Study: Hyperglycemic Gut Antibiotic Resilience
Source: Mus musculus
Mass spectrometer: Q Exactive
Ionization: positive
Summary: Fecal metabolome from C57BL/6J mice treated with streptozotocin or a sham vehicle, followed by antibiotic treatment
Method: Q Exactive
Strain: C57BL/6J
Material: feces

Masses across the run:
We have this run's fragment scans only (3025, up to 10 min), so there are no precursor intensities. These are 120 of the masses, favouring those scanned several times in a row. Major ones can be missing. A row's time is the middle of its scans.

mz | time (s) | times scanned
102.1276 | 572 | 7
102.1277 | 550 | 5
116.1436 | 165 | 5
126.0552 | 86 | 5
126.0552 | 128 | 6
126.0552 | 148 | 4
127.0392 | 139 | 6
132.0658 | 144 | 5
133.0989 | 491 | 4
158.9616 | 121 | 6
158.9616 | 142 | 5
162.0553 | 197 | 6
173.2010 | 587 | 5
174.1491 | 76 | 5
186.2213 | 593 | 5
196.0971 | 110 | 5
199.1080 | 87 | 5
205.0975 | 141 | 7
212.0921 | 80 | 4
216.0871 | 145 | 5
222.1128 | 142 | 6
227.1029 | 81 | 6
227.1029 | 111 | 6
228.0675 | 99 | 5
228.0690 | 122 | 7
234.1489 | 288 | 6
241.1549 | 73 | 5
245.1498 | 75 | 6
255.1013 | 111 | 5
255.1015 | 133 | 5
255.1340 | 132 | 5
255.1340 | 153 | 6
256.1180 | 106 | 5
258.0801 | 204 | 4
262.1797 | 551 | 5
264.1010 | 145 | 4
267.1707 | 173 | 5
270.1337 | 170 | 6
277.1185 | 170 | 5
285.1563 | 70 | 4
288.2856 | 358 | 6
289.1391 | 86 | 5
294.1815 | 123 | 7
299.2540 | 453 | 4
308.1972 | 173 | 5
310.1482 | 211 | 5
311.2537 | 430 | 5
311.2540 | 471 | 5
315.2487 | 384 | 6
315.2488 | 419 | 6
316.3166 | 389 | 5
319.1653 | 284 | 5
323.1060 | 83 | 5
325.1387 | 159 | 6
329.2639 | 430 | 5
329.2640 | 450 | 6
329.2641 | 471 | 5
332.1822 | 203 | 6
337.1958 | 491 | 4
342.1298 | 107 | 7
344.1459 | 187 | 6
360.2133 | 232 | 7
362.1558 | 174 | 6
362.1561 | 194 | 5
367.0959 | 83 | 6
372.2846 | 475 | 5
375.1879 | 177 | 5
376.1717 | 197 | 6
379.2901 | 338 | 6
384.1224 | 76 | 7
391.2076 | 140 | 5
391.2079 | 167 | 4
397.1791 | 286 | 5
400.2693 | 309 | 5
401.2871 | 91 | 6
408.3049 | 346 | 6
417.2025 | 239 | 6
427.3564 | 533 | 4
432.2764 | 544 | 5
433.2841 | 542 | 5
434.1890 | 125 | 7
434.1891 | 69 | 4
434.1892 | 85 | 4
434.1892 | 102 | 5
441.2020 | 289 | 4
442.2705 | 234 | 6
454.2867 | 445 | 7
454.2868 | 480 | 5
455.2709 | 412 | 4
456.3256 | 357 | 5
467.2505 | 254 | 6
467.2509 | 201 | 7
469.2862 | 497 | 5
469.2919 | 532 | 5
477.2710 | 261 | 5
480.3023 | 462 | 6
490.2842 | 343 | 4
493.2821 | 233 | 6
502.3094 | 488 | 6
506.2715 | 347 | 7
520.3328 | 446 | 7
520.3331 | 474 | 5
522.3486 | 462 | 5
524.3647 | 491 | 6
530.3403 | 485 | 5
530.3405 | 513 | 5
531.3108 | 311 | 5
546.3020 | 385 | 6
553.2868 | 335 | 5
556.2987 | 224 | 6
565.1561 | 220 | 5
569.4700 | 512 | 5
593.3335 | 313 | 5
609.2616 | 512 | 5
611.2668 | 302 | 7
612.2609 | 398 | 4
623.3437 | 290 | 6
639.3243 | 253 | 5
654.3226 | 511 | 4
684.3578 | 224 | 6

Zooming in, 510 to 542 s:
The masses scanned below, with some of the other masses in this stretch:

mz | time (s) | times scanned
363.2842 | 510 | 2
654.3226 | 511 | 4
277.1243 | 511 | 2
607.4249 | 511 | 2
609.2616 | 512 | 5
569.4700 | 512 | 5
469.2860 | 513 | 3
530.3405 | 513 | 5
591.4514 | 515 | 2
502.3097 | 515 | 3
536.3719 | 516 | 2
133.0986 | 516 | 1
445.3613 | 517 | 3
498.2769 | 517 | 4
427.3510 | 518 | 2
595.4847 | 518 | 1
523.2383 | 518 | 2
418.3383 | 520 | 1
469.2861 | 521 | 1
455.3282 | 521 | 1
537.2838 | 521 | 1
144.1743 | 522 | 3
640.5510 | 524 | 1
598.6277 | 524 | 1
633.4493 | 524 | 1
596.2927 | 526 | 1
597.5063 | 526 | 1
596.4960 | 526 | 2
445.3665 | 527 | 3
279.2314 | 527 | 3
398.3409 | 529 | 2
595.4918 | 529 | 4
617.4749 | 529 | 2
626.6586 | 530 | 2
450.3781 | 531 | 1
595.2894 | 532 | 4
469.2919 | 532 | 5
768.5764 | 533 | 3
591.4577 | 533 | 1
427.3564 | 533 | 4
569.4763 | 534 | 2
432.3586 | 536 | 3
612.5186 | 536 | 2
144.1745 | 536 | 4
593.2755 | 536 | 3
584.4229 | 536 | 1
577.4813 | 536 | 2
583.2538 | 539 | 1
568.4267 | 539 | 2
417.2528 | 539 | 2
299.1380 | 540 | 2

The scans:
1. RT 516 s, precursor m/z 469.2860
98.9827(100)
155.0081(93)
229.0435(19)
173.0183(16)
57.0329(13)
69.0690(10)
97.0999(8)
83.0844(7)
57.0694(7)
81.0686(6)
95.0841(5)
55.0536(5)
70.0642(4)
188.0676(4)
Best ion formula, uncertain: C22H44O8P+. The selected precursor is its M+2 isotope peak.

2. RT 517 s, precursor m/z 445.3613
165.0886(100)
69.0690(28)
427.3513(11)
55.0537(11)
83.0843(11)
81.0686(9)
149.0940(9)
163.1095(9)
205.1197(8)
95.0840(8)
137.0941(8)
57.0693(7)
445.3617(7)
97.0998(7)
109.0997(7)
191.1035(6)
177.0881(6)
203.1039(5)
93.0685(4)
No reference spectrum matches. Formula: undetermined. Losses from the precursor: H2O to 427.3513. Low-mass fragments fit 69.0690 C5H9+, 57.0693 C4H9+, 55.0537 C4H7+.

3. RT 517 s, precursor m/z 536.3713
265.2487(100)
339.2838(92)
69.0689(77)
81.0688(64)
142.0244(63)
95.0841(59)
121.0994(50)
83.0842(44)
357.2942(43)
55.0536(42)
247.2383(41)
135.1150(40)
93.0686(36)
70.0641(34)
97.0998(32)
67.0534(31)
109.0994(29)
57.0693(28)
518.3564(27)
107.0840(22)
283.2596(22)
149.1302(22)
Best ion formula, uncertain: C27H55NO7P+. This spectrum alone may not be enough to confirm it.

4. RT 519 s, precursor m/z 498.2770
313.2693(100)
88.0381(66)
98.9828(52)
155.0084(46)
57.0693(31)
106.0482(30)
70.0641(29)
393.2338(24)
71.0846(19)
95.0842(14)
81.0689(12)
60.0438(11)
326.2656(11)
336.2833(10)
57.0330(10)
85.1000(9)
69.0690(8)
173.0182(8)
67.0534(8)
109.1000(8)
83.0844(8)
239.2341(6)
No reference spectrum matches. Formula: undetermined. Low-mass fragments fit 71.0846 C5H11+, 70.0641 C4H8N+, 60.0438 C2H6NO+, 57.0693 C4H9+, 57.0330 C3H5O+.

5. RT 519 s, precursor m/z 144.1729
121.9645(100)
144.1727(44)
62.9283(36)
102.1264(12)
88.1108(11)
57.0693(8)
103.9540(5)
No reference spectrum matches. Formula: undetermined. Losses from the precursor: C3H6 to 102.1264, C4H8 to 88.1108. Low-mass fragments fit 57.0693 C4H9+.

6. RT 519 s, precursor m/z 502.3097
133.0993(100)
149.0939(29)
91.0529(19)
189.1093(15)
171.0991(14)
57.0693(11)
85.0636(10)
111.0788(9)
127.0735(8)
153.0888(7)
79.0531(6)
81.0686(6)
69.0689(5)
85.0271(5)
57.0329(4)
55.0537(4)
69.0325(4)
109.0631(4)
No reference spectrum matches. Formula: undetermined. Low-mass fragments fit 69.0689 C5H9+, 57.0693 C4H9+.

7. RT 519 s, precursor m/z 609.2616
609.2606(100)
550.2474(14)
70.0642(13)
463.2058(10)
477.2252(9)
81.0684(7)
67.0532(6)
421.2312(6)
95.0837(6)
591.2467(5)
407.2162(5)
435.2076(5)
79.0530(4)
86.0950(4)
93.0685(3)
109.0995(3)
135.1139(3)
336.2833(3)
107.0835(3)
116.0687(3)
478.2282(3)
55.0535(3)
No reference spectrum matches. Formula: undetermined. Low-mass fragments fit 70.0642 C4H8N+, 55.0535 C4H7+.

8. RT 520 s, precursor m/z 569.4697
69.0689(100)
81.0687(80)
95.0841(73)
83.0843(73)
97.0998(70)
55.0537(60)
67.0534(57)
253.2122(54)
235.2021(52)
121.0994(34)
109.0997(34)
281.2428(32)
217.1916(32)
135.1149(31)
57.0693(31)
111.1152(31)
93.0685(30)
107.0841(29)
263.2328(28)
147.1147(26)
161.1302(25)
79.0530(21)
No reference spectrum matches. Formula: undetermined. Low-mass fragments fit 69.0689 C5H9+, 67.0534 C5H7+, 57.0693 C4H9+, 55.0537 C4H7+.

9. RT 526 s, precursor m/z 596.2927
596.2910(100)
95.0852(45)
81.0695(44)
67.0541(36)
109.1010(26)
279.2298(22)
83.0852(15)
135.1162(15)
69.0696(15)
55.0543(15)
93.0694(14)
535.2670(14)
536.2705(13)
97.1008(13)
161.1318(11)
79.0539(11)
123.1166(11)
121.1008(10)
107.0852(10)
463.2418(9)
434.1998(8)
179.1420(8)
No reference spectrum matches. Formula: undetermined. Losses from the precursor: C2H4O2 to 536.2705. Low-mass fragments fit 109.1010 C8H13+, 95.0852 C7H11+, 83.0852 C6H11+, 81.0695 C6H9+, 67.0541 C5H7+.

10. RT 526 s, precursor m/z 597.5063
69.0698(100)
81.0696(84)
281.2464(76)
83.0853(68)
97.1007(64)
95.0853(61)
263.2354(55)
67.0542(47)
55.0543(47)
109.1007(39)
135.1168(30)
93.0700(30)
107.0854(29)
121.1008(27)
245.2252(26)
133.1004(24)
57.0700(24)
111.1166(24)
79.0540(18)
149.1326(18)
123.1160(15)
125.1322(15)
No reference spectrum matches. Formula: undetermined. Low-mass fragments fit 97.1007 C7H13+, 95.0853 C7H11+, 83.0853 C6H11+, 81.0696 C6H9+, 69.0698 C5H9+.

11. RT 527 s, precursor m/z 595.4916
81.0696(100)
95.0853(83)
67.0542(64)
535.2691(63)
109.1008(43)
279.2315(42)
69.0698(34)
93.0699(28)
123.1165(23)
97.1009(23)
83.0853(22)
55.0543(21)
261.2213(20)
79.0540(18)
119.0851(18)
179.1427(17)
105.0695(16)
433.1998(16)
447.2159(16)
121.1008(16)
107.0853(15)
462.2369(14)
Best ion formula, uncertain: C36H67O6+.

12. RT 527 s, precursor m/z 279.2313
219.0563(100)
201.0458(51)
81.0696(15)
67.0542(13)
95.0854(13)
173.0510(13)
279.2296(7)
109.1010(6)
Composition C18H31O2+; not identified further.

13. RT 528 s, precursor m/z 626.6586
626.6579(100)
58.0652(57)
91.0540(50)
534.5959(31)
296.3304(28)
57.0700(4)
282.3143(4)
[M]+ of C44H84N; a weak lead is benzyl-methyl-dioctadecylazanium, CCCCCCCCCCCCCCCCCC[N+](C)(CCCCCCCCCCCCCCCCCC)Cc1ccccc1 or something close to it. Confidence 0.67. Class: Benzene and substituted derivatives.

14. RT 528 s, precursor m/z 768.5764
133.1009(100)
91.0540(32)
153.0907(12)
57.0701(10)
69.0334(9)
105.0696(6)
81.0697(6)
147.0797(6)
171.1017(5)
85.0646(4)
Likely formula C47H74O7 ([M+NH4]+, ion C47H78NO7+). Confidence 0.78.
Possible structures for C47H74O7 [M+NH4]+ (probability):
- CCCCCCCCCCCCCCCCCC(=O)OCC(O)C1OC(c2ccc(CCC)cc2)OC2C(CCC)OC(c3ccc(CCC)cc3)OC12 (in silico): 0.08
- CCCCCCCCCCCCCCCCCC(=O)OC(CO)C1OC(c2ccc(CCC)cc2)OC2C(CCC)OC(c3ccc(CCC)cc3)OC12 (in silico): 0.05
- something else: 0.87

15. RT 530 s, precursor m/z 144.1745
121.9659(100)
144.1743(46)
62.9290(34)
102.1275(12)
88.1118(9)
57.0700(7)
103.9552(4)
Best ion formula, uncertain: C9H22N+. Much of the strong signal is not assigned to this ion.

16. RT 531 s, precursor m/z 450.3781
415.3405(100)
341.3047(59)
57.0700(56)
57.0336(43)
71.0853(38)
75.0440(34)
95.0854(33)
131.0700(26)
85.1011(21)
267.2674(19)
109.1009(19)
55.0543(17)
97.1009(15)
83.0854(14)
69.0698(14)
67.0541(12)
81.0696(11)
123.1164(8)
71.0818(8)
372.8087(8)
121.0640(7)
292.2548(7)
[M+NH4]+ of C24H48O6; a weak lead is 3-(2,3-Dihydroxypropoxy)-2-hydroxypropyl stearate, CCCCCCCCCCCCCCCCCC(=O)OCC(O)COCC(O)CO or something close to it. Confidence 0.53. Class: Glycerolipids.

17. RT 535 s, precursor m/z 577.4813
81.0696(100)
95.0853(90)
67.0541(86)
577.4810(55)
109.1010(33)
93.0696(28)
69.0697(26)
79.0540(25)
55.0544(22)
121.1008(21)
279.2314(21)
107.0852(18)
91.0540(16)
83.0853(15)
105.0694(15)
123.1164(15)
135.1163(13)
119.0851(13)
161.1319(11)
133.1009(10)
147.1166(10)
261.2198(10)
Best ion formula, uncertain: C36H65O5+. A better scan would help confirm this. Confidence 0.88.

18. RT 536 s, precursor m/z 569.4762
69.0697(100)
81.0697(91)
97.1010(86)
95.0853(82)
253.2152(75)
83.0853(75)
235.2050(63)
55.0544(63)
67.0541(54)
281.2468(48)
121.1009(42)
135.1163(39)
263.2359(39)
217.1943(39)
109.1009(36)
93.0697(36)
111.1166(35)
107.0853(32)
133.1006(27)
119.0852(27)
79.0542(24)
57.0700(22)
Best ion formula, uncertain: C34H65O6+. Confidence 0.85.

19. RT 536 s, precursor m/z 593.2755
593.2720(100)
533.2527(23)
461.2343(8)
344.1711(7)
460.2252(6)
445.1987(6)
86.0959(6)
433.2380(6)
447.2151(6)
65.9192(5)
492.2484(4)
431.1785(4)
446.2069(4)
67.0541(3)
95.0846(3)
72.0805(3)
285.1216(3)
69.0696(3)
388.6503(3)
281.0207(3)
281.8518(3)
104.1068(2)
Best ion formula, uncertain: C35H37N4O5+. A better scan would help confirm this. Confidence 0.78.

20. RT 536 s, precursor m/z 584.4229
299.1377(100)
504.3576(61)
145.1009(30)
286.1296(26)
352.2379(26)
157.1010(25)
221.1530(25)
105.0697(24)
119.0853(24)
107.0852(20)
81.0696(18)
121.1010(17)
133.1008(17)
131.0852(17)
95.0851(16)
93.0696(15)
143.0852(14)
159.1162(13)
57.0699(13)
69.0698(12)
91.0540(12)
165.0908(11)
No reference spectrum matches. Formula: undetermined. Low-mass fragments fit 157.1010 C12H13+, 145.1009 C11H13+, 119.0853 C9H11+, 107.0852 C8H11+, 105.0697 C8H9+.

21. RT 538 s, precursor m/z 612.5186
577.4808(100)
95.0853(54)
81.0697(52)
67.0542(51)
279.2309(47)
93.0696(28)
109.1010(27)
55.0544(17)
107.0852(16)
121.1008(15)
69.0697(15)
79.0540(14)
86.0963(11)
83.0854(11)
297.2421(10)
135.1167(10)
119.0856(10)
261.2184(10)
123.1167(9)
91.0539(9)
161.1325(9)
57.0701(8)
Best ion formula, uncertain: C36H70NO6+.

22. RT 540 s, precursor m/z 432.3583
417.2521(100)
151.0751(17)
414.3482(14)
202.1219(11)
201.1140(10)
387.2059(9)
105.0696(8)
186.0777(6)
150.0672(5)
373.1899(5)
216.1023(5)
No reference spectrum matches. Formula: undetermined. Losses from the precursor: H2O to 414.3482. Low-mass fragments fit 105.0696 C8H9+.

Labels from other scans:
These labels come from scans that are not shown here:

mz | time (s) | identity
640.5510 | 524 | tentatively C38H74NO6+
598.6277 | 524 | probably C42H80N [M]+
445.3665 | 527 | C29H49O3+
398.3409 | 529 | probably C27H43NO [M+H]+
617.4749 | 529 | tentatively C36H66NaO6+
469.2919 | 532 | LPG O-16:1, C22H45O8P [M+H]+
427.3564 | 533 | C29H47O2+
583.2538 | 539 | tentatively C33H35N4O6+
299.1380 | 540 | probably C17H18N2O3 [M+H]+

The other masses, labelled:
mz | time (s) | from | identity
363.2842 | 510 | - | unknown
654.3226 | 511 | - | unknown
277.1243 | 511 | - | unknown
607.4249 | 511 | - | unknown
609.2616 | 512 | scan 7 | unknown
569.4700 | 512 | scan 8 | unknown
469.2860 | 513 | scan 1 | perhaps an isotope peak of C22H44O8P+
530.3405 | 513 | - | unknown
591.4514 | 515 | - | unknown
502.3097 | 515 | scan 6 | unknown
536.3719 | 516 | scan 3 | tentatively C27H55NO7P+
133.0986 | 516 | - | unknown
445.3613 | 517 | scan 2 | unknown
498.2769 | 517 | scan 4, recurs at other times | unknown (perhaps background, or a peak's tail)
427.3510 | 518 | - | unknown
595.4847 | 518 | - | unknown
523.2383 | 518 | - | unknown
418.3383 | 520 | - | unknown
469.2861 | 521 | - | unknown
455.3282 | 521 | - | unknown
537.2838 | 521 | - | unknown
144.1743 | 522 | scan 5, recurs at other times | unknown (perhaps background, or a peak's tail)
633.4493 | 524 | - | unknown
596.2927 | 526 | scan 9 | unknown
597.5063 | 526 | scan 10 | unknown
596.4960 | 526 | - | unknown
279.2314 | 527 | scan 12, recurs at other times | probably C18H31O2+ (perhaps background, or a peak's tail)
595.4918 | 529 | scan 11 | tentatively C36H67O6+
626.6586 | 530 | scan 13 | tentatively benzyl-methyl-dioctadecylazanium or an isomer, C44H84N [M]+, usually a lab contaminant
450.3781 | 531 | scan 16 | tentatively 3-(2,3-Dihydroxypropoxy)-2-hydroxypropyl stearate or an isomer, C24H48O6 [M+NH4]+, usually a lab contaminant
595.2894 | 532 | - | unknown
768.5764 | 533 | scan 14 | probably C47H74O7 [M+NH4]+
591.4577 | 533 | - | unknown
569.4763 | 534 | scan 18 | tentatively C34H65O6+
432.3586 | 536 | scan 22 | unknown
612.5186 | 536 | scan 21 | tentatively C36H70NO6+
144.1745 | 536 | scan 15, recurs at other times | tentatively C9H22N+ (the spectrum may be mixed) (perhaps background, or a peak's tail)
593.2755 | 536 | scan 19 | tentatively C35H37N4O5+
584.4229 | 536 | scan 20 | unknown
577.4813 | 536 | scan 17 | tentatively C36H65O5+
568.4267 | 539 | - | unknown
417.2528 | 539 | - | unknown